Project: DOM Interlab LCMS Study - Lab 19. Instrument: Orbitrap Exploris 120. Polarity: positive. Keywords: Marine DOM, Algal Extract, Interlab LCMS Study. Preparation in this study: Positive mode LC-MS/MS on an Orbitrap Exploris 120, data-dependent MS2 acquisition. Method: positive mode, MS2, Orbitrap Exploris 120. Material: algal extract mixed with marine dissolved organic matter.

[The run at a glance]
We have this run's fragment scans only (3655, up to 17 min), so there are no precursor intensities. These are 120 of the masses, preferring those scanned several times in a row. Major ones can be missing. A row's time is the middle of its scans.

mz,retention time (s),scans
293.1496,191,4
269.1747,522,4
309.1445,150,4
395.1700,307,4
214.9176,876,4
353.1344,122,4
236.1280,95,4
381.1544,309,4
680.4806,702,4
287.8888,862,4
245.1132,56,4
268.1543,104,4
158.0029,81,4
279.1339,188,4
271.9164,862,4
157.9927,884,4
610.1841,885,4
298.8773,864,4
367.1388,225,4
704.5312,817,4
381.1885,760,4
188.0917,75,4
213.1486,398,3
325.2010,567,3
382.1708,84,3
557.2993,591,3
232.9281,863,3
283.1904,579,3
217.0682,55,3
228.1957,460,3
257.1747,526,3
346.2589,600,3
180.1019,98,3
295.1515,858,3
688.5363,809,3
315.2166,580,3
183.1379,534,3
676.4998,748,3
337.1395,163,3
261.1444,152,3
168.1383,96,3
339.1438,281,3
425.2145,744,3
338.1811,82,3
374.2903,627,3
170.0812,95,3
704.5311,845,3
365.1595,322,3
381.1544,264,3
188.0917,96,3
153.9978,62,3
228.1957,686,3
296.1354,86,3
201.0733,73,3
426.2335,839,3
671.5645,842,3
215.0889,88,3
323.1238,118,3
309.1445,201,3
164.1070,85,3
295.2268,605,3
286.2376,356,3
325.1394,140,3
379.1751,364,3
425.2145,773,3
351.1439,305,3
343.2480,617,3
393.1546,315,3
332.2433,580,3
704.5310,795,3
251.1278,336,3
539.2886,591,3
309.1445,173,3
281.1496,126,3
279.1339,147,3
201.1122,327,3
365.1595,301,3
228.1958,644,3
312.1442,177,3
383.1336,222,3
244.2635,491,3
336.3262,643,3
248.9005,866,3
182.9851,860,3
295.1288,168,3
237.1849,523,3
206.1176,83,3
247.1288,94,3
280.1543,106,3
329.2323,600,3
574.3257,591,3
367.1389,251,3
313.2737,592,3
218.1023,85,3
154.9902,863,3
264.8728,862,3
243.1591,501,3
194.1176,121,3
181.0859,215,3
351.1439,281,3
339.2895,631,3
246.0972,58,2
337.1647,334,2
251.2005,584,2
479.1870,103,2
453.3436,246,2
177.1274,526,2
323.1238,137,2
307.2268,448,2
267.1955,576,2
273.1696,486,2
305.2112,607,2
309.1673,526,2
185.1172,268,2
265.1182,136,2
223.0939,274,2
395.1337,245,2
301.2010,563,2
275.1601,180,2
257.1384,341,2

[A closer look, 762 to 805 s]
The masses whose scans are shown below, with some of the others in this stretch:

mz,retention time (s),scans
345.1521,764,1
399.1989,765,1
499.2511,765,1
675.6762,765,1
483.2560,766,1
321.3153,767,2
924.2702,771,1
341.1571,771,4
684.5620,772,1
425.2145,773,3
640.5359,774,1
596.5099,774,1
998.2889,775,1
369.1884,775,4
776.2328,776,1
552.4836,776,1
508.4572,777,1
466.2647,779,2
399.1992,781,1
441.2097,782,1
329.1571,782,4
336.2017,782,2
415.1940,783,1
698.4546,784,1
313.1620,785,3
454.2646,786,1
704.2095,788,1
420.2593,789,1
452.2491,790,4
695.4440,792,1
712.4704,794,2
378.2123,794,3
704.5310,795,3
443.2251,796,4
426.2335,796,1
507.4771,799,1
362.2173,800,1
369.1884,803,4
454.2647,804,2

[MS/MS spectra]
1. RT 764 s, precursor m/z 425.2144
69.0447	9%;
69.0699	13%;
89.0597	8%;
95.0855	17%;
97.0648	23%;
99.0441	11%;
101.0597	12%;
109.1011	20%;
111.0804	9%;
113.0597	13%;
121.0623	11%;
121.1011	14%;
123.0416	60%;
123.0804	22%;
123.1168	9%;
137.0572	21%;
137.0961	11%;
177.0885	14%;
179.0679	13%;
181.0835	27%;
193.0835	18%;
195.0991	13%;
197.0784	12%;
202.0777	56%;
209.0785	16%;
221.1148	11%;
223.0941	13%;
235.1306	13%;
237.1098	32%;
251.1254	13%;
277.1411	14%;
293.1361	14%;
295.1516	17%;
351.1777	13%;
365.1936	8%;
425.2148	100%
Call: Best ion formula, uncertain: C20H34NaO8+. Estimated probability 0.58.
Peaks:
- 425.2148 precursor
- 365.1936 C18H30NaO6+
- 351.1777 C17H28NaO6+
- 295.1516 C14H24NaO5+
- 293.1361 C14H22NaO5+
- 277.1411 C14H22NaO4+
- 251.1254 C12H20NaO4+
- 237.1098 C11H18NaO4+
- 235.1306 C12H20NaO3+
- 223.0941 C10H16NaO4+
- 221.1148 C11H18NaO3+
- 209.0785 C9H14NaO4+
- 197.0784 C8H14NaO4+
- 195.0991 C9H16NaO3+
- 193.0835 C9H14NaO3+
- 181.0835 C8H14NaO3+
- 179.0679 C8H12NaO3+
- 177.0885 C9H14NaO2+
- 137.0572 C6H10NaO2+
- 123.1168 C9H15+
- 123.0416 C5H8NaO2+
- 121.0623 C6H10NaO+
- 113.0597 C6H9O2+
- 111.0804 C7H11O+
- 109.1011 C8H13+
- 101.0597 C5H9O2+
- 99.0441 C5H7O2+
- 97.0648 C6H9O+
- 95.0855 C7H11+
- 89.0597 C4H9O2+
- 69.0699 C5H9+

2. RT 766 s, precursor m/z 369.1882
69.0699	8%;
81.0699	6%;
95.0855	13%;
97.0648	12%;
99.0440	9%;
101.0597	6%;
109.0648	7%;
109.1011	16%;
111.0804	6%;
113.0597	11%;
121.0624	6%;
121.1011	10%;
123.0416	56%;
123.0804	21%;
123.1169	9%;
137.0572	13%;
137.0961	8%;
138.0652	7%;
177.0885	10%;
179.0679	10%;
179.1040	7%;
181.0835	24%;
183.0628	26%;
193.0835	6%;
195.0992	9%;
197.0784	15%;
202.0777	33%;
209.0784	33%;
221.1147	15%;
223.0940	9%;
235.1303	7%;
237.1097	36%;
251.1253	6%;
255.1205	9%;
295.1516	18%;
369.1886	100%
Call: Likely formula C17H30O7 ([M+Na]+, ion C17H30NaO7+). Estimated probability 0.81.
Peaks:
- 369.1886 precursor
- 295.1516 C14H24NaO5+
- 255.1205 C11H20NaO5+
- 251.1253 C12H20NaO4+
- 237.1097 C11H18NaO4+
- 235.1303 C12H20NaO3+
- 223.0940 C10H16NaO4+
- 221.1147 C11H18NaO3+
- 209.0784 C9H14NaO4+
- 197.0784 C8H14NaO4+
- 195.0992 C9H16NaO3+
- 193.0835 C9H14NaO3+
- 183.0628 C7H12NaO4+
- 181.0835 C8H14NaO3+
- 179.1040 C9H16NaO2+
- 179.0679 C8H12NaO3+
- 177.0885 C9H14NaO2+
- 137.0572 C6H10NaO2+
- 123.1169 C9H15+
- 123.0416 C5H8NaO2+
- 121.0624 C6H10NaO+
- 113.0597 C6H9O2+
- 111.0804 C7H11O+
- 109.1011 C8H13+
- 109.0648 C7H9O+
- 101.0597 C5H9O2+
- 99.0440 C5H7O2+
- 97.0648 C6H9O+
- 95.0855 C7H11+
- 81.0699 C6H9+
- 69.0699 C5H9+

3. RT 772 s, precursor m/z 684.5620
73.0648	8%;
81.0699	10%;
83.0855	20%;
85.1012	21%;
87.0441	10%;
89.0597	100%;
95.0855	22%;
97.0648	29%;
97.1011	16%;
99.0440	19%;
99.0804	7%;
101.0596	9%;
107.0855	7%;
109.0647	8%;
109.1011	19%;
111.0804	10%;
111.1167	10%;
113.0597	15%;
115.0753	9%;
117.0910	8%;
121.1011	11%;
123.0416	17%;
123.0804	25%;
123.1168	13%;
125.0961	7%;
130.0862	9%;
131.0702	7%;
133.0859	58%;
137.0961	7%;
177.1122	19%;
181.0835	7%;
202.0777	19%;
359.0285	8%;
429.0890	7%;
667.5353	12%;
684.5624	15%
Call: Likely formula C36H74O10 ([M+NH4]+, ion C36H78NO10+). Estimated probability 0.82. Class: Organooxygen compounds.
Peaks:
- 684.5624 precursor
- 667.5353 C36H75O10+
- 131.0702 C6H11O3+
- 125.0961 C8H13O+
- 123.1168 C9H15+
- 117.0910 C6H13O2+
- 115.0753 C6H11O2+
- 113.0597 C6H9O2+
- 111.1167 C8H15+
- 111.0804 C7H11O+
- 109.1011 C8H13+
- 109.0647 C7H9O+
- 107.0855 C8H11+
- 101.0596 C5H9O2+
- 99.0804 C6H11O+
- 99.0440 C5H7O2+
- 97.1011 C7H13+
- 97.0648 C6H9O+
- 95.0855 C7H11+
- 87.0441 C4H7O2+
- 85.1012 C6H13+
- 83.0855 C6H11+
- 81.0699 C6H9+
- 73.0648 C4H9O+

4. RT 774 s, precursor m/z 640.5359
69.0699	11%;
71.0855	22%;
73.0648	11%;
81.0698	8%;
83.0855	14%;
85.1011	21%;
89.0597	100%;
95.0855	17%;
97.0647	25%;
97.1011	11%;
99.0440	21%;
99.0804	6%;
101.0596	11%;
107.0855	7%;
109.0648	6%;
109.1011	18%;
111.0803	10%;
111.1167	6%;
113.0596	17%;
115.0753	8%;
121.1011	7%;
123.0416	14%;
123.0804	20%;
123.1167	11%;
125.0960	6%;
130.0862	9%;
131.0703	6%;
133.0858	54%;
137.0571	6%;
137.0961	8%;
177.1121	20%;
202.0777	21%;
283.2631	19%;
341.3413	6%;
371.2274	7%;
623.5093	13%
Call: [M+NH4]+ of C34H70O9; a weak lead is CCCCCCCCCCCCCCCCCCOCCOCCOCCOCCOCCOCCOCCOCCO or something close to it. Estimated probability 0.68. Class: Organooxygen compounds.
Peaks:
- 623.5093 C34H71O9+
- 371.2274 C16H35O9+
- 341.3413 C22H45O2+
- 283.2631 C18H35O2+
- 131.0703 C6H11O3+
- 125.0960 C8H13O+
- 123.1167 C9H15+
- 115.0753 C6H11O2+
- 113.0596 C6H9O2+
- 111.1167 C8H15+
- 111.0803 C7H11O+
- 109.1011 C8H13+
- 109.0648 C7H9O+
- 107.0855 C8H11+
- 101.0596 C5H9O2+
- 99.0804 C6H11O+
- 99.0440 C5H7O2+
- 97.1011 C7H13+
- 97.0647 C6H9O+
- 95.0855 C7H11+
- 85.1011 C6H13+
- 83.0855 C6H11+
- 81.0698 C6H9+
- 73.0648 C4H9O+
- 71.0855 C5H11+
- 69.0699 C5H9+

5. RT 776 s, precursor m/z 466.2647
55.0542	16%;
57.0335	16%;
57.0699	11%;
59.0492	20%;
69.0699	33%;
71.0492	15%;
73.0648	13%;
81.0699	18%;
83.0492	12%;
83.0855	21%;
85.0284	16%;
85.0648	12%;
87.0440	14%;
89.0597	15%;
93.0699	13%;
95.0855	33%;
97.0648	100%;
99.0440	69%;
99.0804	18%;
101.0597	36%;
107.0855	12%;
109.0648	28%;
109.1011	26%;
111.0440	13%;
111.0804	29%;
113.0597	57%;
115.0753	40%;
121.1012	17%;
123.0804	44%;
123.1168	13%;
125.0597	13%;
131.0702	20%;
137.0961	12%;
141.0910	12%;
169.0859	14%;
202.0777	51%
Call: Likely formula C21H36O10 ([M+NH4]+, ion C21H40NO10+). Estimated probability 0.76.
Peaks:
- 169.0859 C9H13O3+
- 141.0910 C8H13O2+
- 131.0702 C6H11O3+
- 125.0597 C7H9O2+
- 123.1168 C9H15+
- 115.0753 C6H11O2+
- 113.0597 C6H9O2+
- 111.0804 C7H11O+
- 111.0440 C6H7O2+
- 109.1011 C8H13+
- 109.0648 C7H9O+
- 107.0855 C8H11+
- 101.0597 C5H9O2+
- 99.0804 C6H11O+
- 99.0440 C5H7O2+
- 97.0648 C6H9O+
- 95.0855 C7H11+
- 93.0699 C7H9+
- 89.0597 C4H9O2+
- 87.0440 C4H7O2+
- 85.0648 C5H9O+
- 85.0284 C4H5O2+
- 83.0855 C6H11+
- 83.0492 C5H7O+
- 81.0699 C6H9+
- 73.0648 C4H9O+
- 71.0492 C4H7O+
- 69.0699 C5H9+
- 59.0492 C3H7O+
- 57.0699 C4H9+
- 57.0335 C3H5O+
- 55.0542 C4H7+

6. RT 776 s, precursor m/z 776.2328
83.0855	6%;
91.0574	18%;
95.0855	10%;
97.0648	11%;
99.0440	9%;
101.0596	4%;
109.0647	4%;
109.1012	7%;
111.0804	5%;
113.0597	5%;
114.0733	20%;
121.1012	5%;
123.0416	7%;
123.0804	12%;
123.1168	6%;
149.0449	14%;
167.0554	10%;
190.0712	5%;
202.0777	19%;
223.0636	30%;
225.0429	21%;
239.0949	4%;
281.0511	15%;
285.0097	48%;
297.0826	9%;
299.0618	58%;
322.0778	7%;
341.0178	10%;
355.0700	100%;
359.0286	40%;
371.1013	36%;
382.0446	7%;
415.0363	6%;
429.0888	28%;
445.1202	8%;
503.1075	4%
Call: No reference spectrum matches. No confident formula. By mass alone: 149.0449 C5H9O5+, 123.1168 C9H15+, 113.0597 C6H9O2+, 109.1012 C8H13+, 99.0440 C5H7O2+, 97.0648 C6H9O+, 95.0855 C7H11+, 83.0855 C6H11+.

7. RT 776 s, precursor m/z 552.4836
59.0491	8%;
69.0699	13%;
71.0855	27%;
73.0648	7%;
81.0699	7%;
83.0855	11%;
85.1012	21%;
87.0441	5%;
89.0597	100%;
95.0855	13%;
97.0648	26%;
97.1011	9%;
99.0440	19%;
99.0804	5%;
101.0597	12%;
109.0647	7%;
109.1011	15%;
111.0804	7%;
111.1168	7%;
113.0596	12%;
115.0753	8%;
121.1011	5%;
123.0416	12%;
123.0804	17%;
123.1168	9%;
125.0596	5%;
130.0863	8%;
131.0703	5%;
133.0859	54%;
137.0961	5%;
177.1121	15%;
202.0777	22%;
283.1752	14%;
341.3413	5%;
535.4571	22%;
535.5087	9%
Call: [M+NH4]+ of C30H62O7; a weak lead is CCCCCCCCCCCCCCCCCCOCCOCCOCCOCCOCCOCCO or something close to it. Estimated probability 0.51.
Peaks:
- 535.4571 C30H63O7+
- 283.1752 C12H27O7+
- 131.0703 C6H11O3+
- 125.0596 C7H9O2+
- 123.1168 C9H15+
- 115.0753 C6H11O2+
- 113.0596 C6H9O2+
- 111.1168 C8H15+
- 111.0804 C7H11O+
- 109.1011 C8H13+
- 109.0647 C7H9O+
- 101.0597 C5H9O2+
- 99.0804 C6H11O+
- 99.0440 C5H7O2+
- 97.1011 C7H13+
- 97.0648 C6H9O+
- 95.0855 C7H11+
- 87.0441 C4H7O2+
- 85.1012 C6H13+
- 83.0855 C6H11+
- 81.0699 C6H9+
- 73.0648 C4H9O+
- 71.0855 C5H11+
- 69.0699 C5H9+
- 59.0491 C3H7O+
Possible structures for C30H62O7 [M+NH4]+ (probability):
- CCCCCCCCCCCCCCCCCCOCCOCCOCCOCCOCCOCCO 0.37
- not listed 0.63

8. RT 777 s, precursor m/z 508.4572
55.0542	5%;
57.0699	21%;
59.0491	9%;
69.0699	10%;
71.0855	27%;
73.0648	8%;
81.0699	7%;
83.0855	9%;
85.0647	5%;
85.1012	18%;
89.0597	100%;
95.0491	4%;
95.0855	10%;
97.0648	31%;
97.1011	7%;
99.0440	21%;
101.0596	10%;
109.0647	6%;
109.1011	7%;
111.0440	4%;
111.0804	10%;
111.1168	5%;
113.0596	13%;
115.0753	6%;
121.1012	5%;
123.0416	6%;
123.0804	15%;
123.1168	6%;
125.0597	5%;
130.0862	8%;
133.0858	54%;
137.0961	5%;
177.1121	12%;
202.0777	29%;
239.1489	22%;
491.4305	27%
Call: [M+NH4]+ of C28H58O6; a weak lead is 2-[2-[2-[2-(2-octadecoxyethoxy)ethoxy]ethoxy]ethoxy]ethanol, CCCCCCCCCCCCCCCCCCOCCOCCOCCOCCOCCO or something close to it. Estimated probability 0.51.
Peaks:
- 491.4305 C28H59O6+
- 239.1489 C10H23O6+
- 125.0597 C7H9O2+
- 123.1168 C9H15+
- 115.0753 C6H11O2+
- 113.0596 C6H9O2+
- 111.1168 C8H15+
- 111.0804 C7H11O+
- 111.0440 C6H7O2+
- 109.1011 C8H13+
- 109.0647 C7H9O+
- 101.0596 C5H9O2+
- 99.0440 C5H7O2+
- 97.1011 C7H13+
- 97.0648 C6H9O+
- 95.0855 C7H11+
- 95.0491 C6H7O+
- 85.1012 C6H13+
- 85.0647 C5H9O+
- 83.0855 C6H11+
- 81.0699 C6H9+
- 73.0648 C4H9O+
- 71.0855 C5H11+
- 69.0699 C5H9+
- 59.0491 C3H7O+
- 57.0699 C4H9+
- 55.0542 C4H7+
Possible structures for C28H58O6 [M+NH4]+ (probability):
- 2-[2-[2-[2-(2-octadecoxyethoxy)ethoxy]ethoxy]ethoxy]ethanol, CCCCCCCCCCCCCCCCCCOCCOCCOCCOCCOCCO 0.32
- not listed 0.68

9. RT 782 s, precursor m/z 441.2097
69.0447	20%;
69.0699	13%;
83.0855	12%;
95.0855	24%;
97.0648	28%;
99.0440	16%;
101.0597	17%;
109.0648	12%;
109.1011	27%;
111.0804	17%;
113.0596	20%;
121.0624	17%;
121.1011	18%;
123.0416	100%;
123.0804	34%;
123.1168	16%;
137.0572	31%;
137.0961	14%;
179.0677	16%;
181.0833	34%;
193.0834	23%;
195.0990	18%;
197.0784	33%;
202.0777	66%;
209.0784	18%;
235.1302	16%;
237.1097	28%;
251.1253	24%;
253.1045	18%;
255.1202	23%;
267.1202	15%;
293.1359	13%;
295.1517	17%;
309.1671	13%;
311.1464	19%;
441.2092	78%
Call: Likely formula C20H34O9 ([M+Na]+, ion C20H34NaO9+). Estimated probability 0.89.
Peaks:
- 441.2092 precursor
- 311.1464 C14H24NaO6+
- 309.1671 C15H26NaO5+
- 295.1517 C14H24NaO5+
- 293.1359 C14H22NaO5+
- 267.1202 C12H20NaO5+
- 255.1202 C11H20NaO5+
- 253.1045 C11H18NaO5+
- 251.1253 C12H20NaO4+
- 237.1097 C11H18NaO4+
- 235.1302 C12H20NaO3+
- 209.0784 C9H14NaO4+
- 197.0784 C8H14NaO4+
- 195.0990 C9H16NaO3+
- 193.0834 C9H14NaO3+
- 181.0833 C8H14NaO3+
- 179.0677 C8H12NaO3+
- 137.0572 C6H10NaO2+
- 123.1168 C9H15+
- 123.0416 C5H8NaO2+
- 121.0624 C6H10NaO+
- 113.0596 C6H9O2+
- 111.0804 C7H11O+
- 109.1011 C8H13+
- 109.0648 C7H9O+
- 101.0597 C5H9O2+
- 99.0440 C5H7O2+
- 97.0648 C6H9O+
- 95.0855 C7H11+
- 83.0855 C6H11+
- 69.0699 C5H9+

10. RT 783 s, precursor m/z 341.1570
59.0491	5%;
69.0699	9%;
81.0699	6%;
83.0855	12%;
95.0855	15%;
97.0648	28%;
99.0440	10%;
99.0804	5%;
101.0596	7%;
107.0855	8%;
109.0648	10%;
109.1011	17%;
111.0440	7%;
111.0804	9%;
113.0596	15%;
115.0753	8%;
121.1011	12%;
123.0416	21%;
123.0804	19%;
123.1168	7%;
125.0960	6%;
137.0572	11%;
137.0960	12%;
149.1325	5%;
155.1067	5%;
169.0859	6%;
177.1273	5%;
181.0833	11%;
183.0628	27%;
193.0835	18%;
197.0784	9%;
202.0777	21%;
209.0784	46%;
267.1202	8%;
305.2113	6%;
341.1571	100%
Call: Likely formula C15H26O7 ([M+Na]+, ion C15H26NaO7+). Estimated probability 0.78.
Peaks:
- 341.1571 precursor
- 267.1202 C12H20NaO5+
- 209.0784 C9H14NaO4+
- 197.0784 C8H14NaO4+
- 193.0835 C9H14NaO3+
- 183.0628 C7H12NaO4+
- 181.0833 C8H14NaO3+
- 177.1273 C12H17O+
- 169.0859 C9H13O3+
- 155.1067 C9H15O2+
- 149.1325 C11H17+
- 137.0572 C6H10NaO2+
- 125.0960 C8H13O+
- 123.1168 C9H15+
- 123.0416 C5H8NaO2+
- 115.0753 C6H11O2+
- 113.0596 C6H9O2+
- 111.0804 C7H11O+
- 111.0440 C6H7O2+
- 109.1011 C8H13+
- 109.0648 C7H9O+
- 107.0855 C8H11+
- 101.0596 C5H9O2+
- 99.0804 C6H11O+
- 99.0440 C5H7O2+
- 97.0648 C6H9O+
- 95.0855 C7H11+
- 83.0855 C6H11+
- 81.0699 C6H9+
- 69.0699 C5H9+
- 59.0491 C3H7O+

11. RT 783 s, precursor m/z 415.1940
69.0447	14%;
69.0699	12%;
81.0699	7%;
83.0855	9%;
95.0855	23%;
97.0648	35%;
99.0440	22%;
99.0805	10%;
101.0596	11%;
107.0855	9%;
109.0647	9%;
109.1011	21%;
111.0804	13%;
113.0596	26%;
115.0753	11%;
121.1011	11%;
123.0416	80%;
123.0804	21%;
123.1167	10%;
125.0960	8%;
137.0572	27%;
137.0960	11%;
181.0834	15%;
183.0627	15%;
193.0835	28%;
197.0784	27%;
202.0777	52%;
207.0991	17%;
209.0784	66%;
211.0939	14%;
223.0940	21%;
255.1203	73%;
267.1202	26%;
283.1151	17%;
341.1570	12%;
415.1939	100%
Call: Likely formula C18H32O9 ([M+Na]+, ion C18H32NaO9+). Estimated probability 0.78.
Peaks:
- 415.1939 precursor
- 341.1570 C15H26NaO7+
- 283.1151 C12H20NaO6+
- 267.1202 C12H20NaO5+
- 255.1203 C11H20NaO5+
- 223.0940 C10H16NaO4+
- 211.0939 C9H16NaO4+
- 209.0784 C9H14NaO4+
- 207.0991 C10H16NaO3+
- 197.0784 C8H14NaO4+
- 193.0835 C9H14NaO3+
- 183.0627 C7H12NaO4+
- 181.0834 C8H14NaO3+
- 137.0572 C6H10NaO2+
- 125.0960 C8H13O+
- 123.1167 C9H15+
- 123.0416 C5H8NaO2+
- 115.0753 C6H11O2+
- 113.0596 C6H9O2+
- 111.0804 C7H11O+
- 109.1011 C8H13+
- 109.0647 C7H9O+
- 107.0855 C8H11+
- 101.0596 C5H9O2+
- 99.0805 C6H11O+
- 99.0440 C5H7O2+
- 97.0648 C6H9O+
- 95.0855 C7H11+
- 83.0855 C6H11+
- 81.0699 C6H9+
- 69.0699 C5H9+

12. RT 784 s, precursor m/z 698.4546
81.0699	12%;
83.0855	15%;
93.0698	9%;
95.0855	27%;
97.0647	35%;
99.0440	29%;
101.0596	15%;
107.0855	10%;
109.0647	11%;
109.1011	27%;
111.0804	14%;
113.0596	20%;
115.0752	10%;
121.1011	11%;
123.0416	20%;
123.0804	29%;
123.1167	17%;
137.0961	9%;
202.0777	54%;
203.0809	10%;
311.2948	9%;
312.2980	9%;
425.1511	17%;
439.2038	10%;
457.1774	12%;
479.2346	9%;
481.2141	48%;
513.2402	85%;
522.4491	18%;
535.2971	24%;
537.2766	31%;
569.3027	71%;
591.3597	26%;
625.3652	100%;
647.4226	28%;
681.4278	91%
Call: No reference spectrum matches. No confident formula. Precursor loses NH3 to 681.4278. By mass alone: 123.1167 C9H15+, 115.0752 C6H11O2+, 113.0596 C6H9O2+, 111.0804 C7H11O+, 109.1011 C8H13+, 109.0647 C7H9O+, 107.0855 C8H11+, 101.0596 C5H9O2+, 99.0440 C5H7O2+, 97.0647 C6H9O+, 95.0855 C7H11+, 93.0698 C7H9+, 83.0855 C6H11+, 81.0699 C6H9+.

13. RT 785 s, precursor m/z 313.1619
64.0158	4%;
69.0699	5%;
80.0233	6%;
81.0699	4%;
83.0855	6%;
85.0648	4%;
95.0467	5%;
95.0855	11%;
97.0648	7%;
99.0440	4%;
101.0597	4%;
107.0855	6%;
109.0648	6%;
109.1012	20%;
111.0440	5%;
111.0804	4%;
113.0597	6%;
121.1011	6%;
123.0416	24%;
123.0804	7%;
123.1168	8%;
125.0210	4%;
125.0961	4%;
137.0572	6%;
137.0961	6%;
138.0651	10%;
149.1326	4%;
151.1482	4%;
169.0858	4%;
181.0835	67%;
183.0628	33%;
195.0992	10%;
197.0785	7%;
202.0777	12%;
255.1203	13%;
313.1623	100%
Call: Likely formula C14H26O6 ([M+Na]+, ion C14H26NaO6+). Estimated probability 0.80.
Peaks:
- 313.1623 precursor
- 255.1203 C11H20NaO5+
- 197.0785 C8H14NaO4+
- 195.0992 C9H16NaO3+
- 183.0628 C7H12NaO4+
- 181.0835 C8H14NaO3+
- 169.0858 C9H13O3+
- 151.1482 C11H19+
- 149.1326 C11H17+
- 137.0572 C6H10NaO2+
- 125.0961 C8H13O+
- 125.0210 C4H6NaO3+
- 123.1168 C9H15+
- 123.0416 C5H8NaO2+
- 113.0597 C6H9O2+
- 111.0804 C7H11O+
- 111.0440 C6H7O2+
- 109.1012 C8H13+
- 109.0648 C7H9O+
- 107.0855 C8H11+
- 101.0597 C5H9O2+
- 99.0440 C5H7O2+
- 97.0648 C6H9O+
- 95.0855 C7H11+
- 95.0467 C4H8NaO+
- 85.0648 C5H9O+
- 83.0855 C6H11+
- 81.0699 C6H9+
- 69.0699 C5H9+

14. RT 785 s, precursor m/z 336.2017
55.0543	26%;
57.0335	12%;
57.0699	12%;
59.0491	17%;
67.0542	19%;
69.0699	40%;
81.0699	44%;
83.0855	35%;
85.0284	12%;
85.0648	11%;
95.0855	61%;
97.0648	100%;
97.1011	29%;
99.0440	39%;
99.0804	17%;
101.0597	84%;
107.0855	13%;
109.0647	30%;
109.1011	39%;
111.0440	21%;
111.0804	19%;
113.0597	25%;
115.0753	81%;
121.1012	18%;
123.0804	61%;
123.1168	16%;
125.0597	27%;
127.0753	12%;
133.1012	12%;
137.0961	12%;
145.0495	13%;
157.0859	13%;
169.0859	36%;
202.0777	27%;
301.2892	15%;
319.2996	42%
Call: Likely formula C15H26O7 ([M+NH4]+, ion C15H30NO7+). Estimated probability 0.80.
Peaks:
- 169.0859 C9H13O3+
- 157.0859 C8H13O3+
- 145.0495 C6H9O4+
- 133.1012 C10H13+
- 127.0753 C7H11O2+
- 125.0597 C7H9O2+
- 123.1168 C9H15+
- 115.0753 C6H11O2+
- 113.0597 C6H9O2+
- 111.0804 C7H11O+
- 111.0440 C6H7O2+
- 109.1011 C8H13+
- 109.0647 C7H9O+
- 107.0855 C8H11+
- 101.0597 C5H9O2+
- 99.0804 C6H11O+
- 99.0440 C5H7O2+
- 97.1011 C7H13+
- 97.0648 C6H9O+
- 95.0855 C7H11+
- 85.0648 C5H9O+
- 85.0284 C4H5O2+
- 83.0855 C6H11+
- 81.0699 C6H9+
- 69.0699 C5H9+
- 67.0542 C5H7+
- 59.0491 C3H7O+
- 57.0699 C4H9+
- 57.0335 C3H5O+
- 55.0543 C4H7+

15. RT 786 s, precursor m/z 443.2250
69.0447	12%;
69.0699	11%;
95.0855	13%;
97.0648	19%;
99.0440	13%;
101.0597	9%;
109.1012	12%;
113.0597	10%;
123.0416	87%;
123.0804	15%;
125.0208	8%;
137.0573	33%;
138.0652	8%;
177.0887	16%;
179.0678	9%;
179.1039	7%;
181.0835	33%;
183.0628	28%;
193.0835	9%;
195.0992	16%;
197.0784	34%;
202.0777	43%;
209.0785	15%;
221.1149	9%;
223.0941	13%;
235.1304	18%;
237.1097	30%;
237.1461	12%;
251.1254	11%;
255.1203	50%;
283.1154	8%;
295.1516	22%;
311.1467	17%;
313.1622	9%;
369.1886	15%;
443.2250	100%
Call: Likely formula C20H36O9 ([M+Na]+, ion C20H36NaO9+). Estimated probability 0.73.
Peaks:
- 443.2250 precursor
- 369.1886 C17H30NaO7+
- 313.1622 C14H26NaO6+
- 311.1467 C14H24NaO6+
- 295.1516 C14H24NaO5+
- 283.1154 C12H20NaO6+
- 255.1203 C11H20NaO5+
- 251.1254 C12H20NaO4+
- 237.1461 C12H22NaO3+
- 237.1097 C11H18NaO4+
- 235.1304 C12H20NaO3+
- 223.0941 C10H16NaO4+
- 221.1149 C11H18NaO3+
- 209.0785 C9H14NaO4+
- 197.0784 C8H14NaO4+
- 195.0992 C9H16NaO3+
- 193.0835 C9H14NaO3+
- 183.0628 C7H12NaO4+
- 181.0835 C8H14NaO3+
- 179.1039 C9H16NaO2+
- 179.0678 C8H12NaO3+
- 177.0887 C9H14NaO2+
- 137.0573 C6H10NaO2+
- 125.0208 C4H6NaO3+
- 123.0416 C5H8NaO2+
- 113.0597 C6H9O2+
- 109.1012 C8H13+
- 101.0597 C5H9O2+
- 99.0440 C5H7O2+
- 97.0648 C6H9O+
- 95.0855 C7H11+
- 69.0699 C5H9+

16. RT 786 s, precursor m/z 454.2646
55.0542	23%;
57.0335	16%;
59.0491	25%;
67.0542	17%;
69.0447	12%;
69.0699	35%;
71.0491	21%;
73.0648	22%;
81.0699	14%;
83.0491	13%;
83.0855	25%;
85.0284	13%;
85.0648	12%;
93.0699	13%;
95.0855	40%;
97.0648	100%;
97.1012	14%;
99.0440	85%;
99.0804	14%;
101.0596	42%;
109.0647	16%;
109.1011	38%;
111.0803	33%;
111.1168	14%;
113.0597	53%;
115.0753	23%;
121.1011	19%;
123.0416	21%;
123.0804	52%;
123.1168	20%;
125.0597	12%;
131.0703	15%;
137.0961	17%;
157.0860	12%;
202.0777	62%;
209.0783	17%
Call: Likely formula C20H36O10 ([M+NH4]+, ion C20H40NO10+). Estimated probability 0.85.
Peaks:
- 157.0860 C8H13O3+
- 131.0703 C6H11O3+
- 125.0597 C7H9O2+
- 123.1168 C9H15+
- 115.0753 C6H11O2+
- 113.0597 C6H9O2+
- 111.1168 C8H15+
- 111.0803 C7H11O+
- 109.1011 C8H13+
- 109.0647 C7H9O+
- 101.0596 C5H9O2+
- 99.0804 C6H11O+
- 99.0440 C5H7O2+
- 97.1012 C7H13+
- 97.0648 C6H9O+
- 95.0855 C7H11+
- 93.0699 C7H9+
- 85.0648 C5H9O+
- 85.0284 C4H5O2+
- 83.0855 C6H11+
- 83.0491 C5H7O+
- 81.0699 C6H9+
- 73.0648 C4H9O+
- 71.0491 C4H7O+
- 69.0699 C5H9+
- 67.0542 C5H7+
- 59.0491 C3H7O+
- 57.0335 C3H5O+
- 55.0542 C4H7+

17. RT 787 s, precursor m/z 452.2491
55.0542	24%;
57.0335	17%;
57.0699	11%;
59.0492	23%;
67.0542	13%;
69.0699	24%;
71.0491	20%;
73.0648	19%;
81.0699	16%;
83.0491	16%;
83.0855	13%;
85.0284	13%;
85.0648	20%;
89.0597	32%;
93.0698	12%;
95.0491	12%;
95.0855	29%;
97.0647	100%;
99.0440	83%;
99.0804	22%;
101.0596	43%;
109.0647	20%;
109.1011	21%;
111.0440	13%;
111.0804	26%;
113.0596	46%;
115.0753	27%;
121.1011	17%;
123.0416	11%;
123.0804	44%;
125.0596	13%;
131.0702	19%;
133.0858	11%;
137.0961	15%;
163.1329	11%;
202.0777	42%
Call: Best ion formula, uncertain: C20H38NO10+. This ion alone may not settle the call. Estimated probability 0.72.
Peaks:
- 163.1329 C8H19O3+
- 133.0858 C6H13O3+
- 131.0702 C6H11O3+
- 125.0596 C7H9O2+
- 115.0753 C6H11O2+
- 113.0596 C6H9O2+
- 111.0804 C7H11O+
- 111.0440 C6H7O2+
- 109.1011 C8H13+
- 109.0647 C7H9O+
- 101.0596 C5H9O2+
- 99.0804 C6H11O+
- 99.0440 C5H7O2+
- 97.0647 C6H9O+
- 95.0855 C7H11+
- 95.0491 C6H7O+
- 93.0698 C7H9+
- 89.0597 C4H9O2+
- 85.0648 C5H9O+
- 85.0284 C4H5O2+
- 83.0855 C6H11+
- 83.0491 C5H7O+
- 81.0699 C6H9+
- 73.0648 C4H9O+
- 71.0491 C4H7O+
- 69.0699 C5H9+
- 67.0542 C5H7+
- 59.0492 C3H7O+
- 57.0699 C4H9+
- 57.0335 C3H5O+
- 55.0542 C4H7+

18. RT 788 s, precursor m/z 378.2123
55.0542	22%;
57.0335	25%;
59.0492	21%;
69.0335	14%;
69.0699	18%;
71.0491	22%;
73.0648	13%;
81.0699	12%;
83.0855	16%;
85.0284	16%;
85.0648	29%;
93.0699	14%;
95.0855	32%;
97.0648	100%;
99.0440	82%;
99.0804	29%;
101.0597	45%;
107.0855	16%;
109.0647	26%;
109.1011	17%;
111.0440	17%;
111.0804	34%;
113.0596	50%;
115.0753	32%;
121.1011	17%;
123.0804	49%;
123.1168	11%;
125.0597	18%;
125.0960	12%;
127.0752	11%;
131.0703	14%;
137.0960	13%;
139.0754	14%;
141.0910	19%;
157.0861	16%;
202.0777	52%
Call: Likely formula C17H28O8 ([M+NH4]+, ion C17H32NO8+). Estimated probability 0.86.
Peaks:
- 157.0861 C8H13O3+
- 141.0910 C8H13O2+
- 139.0754 C8H11O2+
- 131.0703 C6H11O3+
- 127.0752 C7H11O2+
- 125.0960 C8H13O+
- 125.0597 C7H9O2+
- 123.1168 C9H15+
- 115.0753 C6H11O2+
- 113.0596 C6H9O2+
- 111.0804 C7H11O+
- 111.0440 C6H7O2+
- 109.1011 C8H13+
- 109.0647 C7H9O+
- 107.0855 C8H11+
- 101.0597 C5H9O2+
- 99.0804 C6H11O+
- 99.0440 C5H7O2+
- 97.0648 C6H9O+
- 95.0855 C7H11+
- 93.0699 C7H9+
- 85.0648 C5H9O+
- 85.0284 C4H5O2+
- 83.0855 C6H11+
- 81.0699 C6H9+
- 73.0648 C4H9O+
- 71.0491 C4H7O+
- 69.0699 C5H9+
- 69.0335 C4H5O+
- 59.0492 C3H7O+
- 57.0335 C3H5O+
- 55.0542 C4H7+
Possible structures for C17H28O8 [M+NH4]+ (probability):
- C(OCC(COCC1CO1)(COCC1CO1)COCC1CO1)C1CO1 0.13
- not listed 0.87

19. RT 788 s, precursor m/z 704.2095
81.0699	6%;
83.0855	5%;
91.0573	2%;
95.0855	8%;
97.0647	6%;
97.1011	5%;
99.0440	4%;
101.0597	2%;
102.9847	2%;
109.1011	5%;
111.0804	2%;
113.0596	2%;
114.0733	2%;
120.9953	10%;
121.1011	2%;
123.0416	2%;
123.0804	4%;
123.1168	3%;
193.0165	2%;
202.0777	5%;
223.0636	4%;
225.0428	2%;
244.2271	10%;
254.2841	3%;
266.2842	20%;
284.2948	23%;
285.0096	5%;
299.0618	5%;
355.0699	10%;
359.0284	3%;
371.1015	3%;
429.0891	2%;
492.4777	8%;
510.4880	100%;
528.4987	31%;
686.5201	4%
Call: Reads as siloxane background ion. A better scan would help confirm this. Estimated probability 0.93.

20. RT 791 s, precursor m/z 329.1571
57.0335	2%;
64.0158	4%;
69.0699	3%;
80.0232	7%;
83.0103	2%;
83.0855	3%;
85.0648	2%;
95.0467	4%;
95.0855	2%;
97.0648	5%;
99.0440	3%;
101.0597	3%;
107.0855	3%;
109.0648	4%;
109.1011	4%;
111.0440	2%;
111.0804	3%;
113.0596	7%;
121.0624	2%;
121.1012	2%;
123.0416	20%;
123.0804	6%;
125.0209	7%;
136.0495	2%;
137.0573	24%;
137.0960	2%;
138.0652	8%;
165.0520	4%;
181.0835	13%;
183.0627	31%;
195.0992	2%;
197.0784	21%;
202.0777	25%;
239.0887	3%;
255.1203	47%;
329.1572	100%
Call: Likely formula C14H26O7 ([M+Na]+, ion C14H26NaO7+). Estimated probability 0.81.
Peaks:
- 329.1572 precursor
- 255.1203 C11H20NaO5+
- 239.0887 C10H16NaO5+
- 197.0784 C8H14NaO4+
- 195.0992 C9H16NaO3+
- 183.0627 C7H12NaO4+
- 181.0835 C8H14NaO3+
- 165.0520 C7H10NaO3+
- 137.0573 C6H10NaO2+
- 125.0209 C4H6NaO3+
- 123.0416 C5H8NaO2+
- 121.0624 C6H10NaO+
- 113.0596 C6H9O2+
- 111.0804 C7H11O+
- 111.0440 C6H7O2+
- 109.1011 C8H13+
- 109.0648 C7H9O+
- 107.0855 C8H11+
- 101.0597 C5H9O2+
- 99.0440 C5H7O2+
- 97.0648 C6H9O+
- 95.0855 C7H11+
- 95.0467 C4H8NaO+
- 83.0855 C6H11+
- 83.0103 C2H4NaO2+
- 69.0699 C5H9+

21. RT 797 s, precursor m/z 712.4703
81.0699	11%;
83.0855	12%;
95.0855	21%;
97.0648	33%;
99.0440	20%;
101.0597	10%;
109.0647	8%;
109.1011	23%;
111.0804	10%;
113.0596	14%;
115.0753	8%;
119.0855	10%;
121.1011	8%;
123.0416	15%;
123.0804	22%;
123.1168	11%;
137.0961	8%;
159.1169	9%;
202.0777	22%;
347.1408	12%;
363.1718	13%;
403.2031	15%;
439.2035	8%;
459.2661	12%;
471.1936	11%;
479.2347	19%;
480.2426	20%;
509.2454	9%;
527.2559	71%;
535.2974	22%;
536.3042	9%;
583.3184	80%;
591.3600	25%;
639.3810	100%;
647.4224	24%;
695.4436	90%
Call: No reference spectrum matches. No confident formula. Precursor loses NH3 to 695.4436. By mass alone: 159.1169 C12H15+, 123.1168 C9H15+, 119.0855 C9H11+, 115.0753 C6H11O2+, 113.0596 C6H9O2+, 111.0804 C7H11O+, 109.1011 C8H13+, 109.0647 C7H9O+, 101.0597 C5H9O2+, 99.0440 C5H7O2+, 97.0648 C6H9O+, 95.0855 C7H11+, 83.0855 C6H11+, 81.0699 C6H9+.

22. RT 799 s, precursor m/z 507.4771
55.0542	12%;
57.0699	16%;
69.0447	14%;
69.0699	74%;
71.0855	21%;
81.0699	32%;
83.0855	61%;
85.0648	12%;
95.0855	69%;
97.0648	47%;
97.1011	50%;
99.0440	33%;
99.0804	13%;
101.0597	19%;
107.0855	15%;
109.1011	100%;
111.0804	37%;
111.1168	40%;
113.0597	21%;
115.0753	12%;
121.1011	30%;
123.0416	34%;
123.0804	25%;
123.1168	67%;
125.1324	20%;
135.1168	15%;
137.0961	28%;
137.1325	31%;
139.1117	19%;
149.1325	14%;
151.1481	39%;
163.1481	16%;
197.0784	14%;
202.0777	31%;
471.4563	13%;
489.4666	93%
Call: Ion formula C33H63O3+; adduct and structure open. A better scan would help confirm this. Estimated probability 0.95.
Peaks:
- 489.4666 C33H61O2+
- 471.4563 C33H59O+
- 163.1481 C12H19+
- 151.1481 C11H19+
- 149.1325 C11H17+
- 139.1117 C9H15O+
- 137.1325 C10H17+
- 135.1168 C10H15+
- 125.1324 C9H17+
- 123.1168 C9H15+
- 115.0753 C6H11O2+
- 113.0597 C6H9O2+
- 111.1168 C8H15+
- 111.0804 C7H11O+
- 109.1011 C8H13+
- 107.0855 C8H11+
- 101.0597 C5H9O2+
- 99.0804 C6H11O+
- 99.0440 C5H7O2+
- 97.1011 C7H13+
- 97.0648 C6H9O+
- 95.0855 C7H11+
- 85.0648 C5H9O+
- 83.0855 C6H11+
- 81.0699 C6H9+
- 71.0855 C5H11+
- 69.0699 C5H9+
- 57.0699 C4H9+
- 55.0542 C4H7+

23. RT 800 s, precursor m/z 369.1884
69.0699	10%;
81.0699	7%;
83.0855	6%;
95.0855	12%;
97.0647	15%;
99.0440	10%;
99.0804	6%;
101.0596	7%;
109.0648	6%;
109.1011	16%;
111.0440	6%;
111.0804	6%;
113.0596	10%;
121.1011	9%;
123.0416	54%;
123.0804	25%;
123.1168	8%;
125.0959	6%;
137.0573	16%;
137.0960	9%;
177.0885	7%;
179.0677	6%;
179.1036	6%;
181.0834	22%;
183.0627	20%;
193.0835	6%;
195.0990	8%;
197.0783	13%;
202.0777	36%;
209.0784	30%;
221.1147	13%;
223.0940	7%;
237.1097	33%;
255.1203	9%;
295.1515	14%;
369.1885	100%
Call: Likely formula C17H30O7 ([M+Na]+, ion C17H30NaO7+). A better scan would help confirm this. Estimated probability 0.76.
Peaks:
- 369.1885 precursor
- 295.1515 C14H24NaO5+
- 255.1203 C11H20NaO5+
- 237.1097 C11H18NaO4+
- 223.0940 C10H16NaO4+
- 221.1147 C11H18NaO3+
- 209.0784 C9H14NaO4+
- 197.0783 C8H14NaO4+
- 195.0990 C9H16NaO3+
- 193.0835 C9H14NaO3+
- 183.0627 C7H12NaO4+
- 181.0834 C8H14NaO3+
- 179.1036 C9H16NaO2+
- 179.0677 C8H12NaO3+
- 177.0885 C9H14NaO2+
- 137.0573 C6H10NaO2+
- 125.0959 C8H13O+
- 123.1168 C9H15+
- 123.0416 C5H8NaO2+
- 113.0596 C6H9O2+
- 111.0804 C7H11O+
- 111.0440 C6H7O2+
- 109.1011 C8H13+
- 109.0648 C7H9O+
- 101.0596 C5H9O2+
- 99.0804 C6H11O+
- 99.0440 C5H7O2+
- 97.0647 C6H9O+
- 95.0855 C7H11+
- 83.0855 C6H11+
- 81.0699 C6H9+
- 69.0699 C5H9+

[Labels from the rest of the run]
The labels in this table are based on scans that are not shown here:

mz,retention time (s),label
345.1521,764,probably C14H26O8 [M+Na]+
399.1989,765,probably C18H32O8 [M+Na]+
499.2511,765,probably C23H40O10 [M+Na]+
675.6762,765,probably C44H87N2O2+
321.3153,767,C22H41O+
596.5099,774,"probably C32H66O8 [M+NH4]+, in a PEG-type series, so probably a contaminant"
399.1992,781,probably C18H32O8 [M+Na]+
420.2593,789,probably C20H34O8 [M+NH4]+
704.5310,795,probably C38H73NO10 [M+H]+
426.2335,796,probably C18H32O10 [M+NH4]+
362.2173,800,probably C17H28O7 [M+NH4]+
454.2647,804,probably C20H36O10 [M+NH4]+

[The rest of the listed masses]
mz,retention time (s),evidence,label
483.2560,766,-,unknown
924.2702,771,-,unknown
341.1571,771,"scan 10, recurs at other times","probably C15H26O7 [M+Na]+ (perhaps background, or a peak's tail)"
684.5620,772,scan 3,"probably C36H74O10 [M+NH4]+, in a PEG-type series, so probably a contaminant"
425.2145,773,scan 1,tentatively C20H34NaO8+
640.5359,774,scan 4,"tentatively CCCCCCCCCCCCCCCCCCOCCOCCOCCOCCOCCOCCOCCOCCO or an isomer, C34H70O9 [M+NH4]+, usually a lab contaminant"
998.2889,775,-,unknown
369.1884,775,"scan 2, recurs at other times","probably C17H30O7 [M+Na]+ (perhaps background, or a peak's tail)"
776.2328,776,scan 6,unknown
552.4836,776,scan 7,"tentatively CCCCCCCCCCCCCCCCCCOCCOCCOCCOCCOCCOCCO or an isomer, C30H62O7 [M+NH4]+, usually a lab contaminant"
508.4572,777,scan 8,"tentatively 2-[2-[2-[2-(2-octadecoxyethoxy)ethoxy]ethoxy]ethoxy]ethanol or an isomer, C28H58O6 [M+NH4]+, usually a lab contaminant"
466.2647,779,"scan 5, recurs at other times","probably C21H36O10 [M+NH4]+ (perhaps background, or a peak's tail)"
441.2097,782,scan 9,probably C20H34O9 [M+Na]+
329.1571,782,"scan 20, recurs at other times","probably C14H26O7 [M+Na]+ (perhaps background, or a peak's tail)"
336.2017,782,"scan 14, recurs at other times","probably C15H26O7 [M+NH4]+ (perhaps background, or a peak's tail)"
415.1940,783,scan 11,probably C18H32O9 [M+Na]+
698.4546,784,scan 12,unknown
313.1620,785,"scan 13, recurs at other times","probably C14H26O6 [M+Na]+ (perhaps background, or a peak's tail)"
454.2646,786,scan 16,probably C20H36O10 [M+NH4]+
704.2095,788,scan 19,probably a siloxane background ion
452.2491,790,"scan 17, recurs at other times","tentatively C20H38NO10+ (perhaps background, or a peak's tail)"
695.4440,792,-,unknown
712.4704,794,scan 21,unknown
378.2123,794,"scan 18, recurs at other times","probably C17H28O8 [M+NH4]+ (perhaps background, or a peak's tail)"
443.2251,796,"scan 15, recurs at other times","probably C20H36O9 [M+Na]+ (perhaps background, or a peak's tail)"
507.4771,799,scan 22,probably C33H63O3+
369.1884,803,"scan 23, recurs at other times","probably C17H30O7 [M+Na]+ (perhaps background, or a peak's tail)"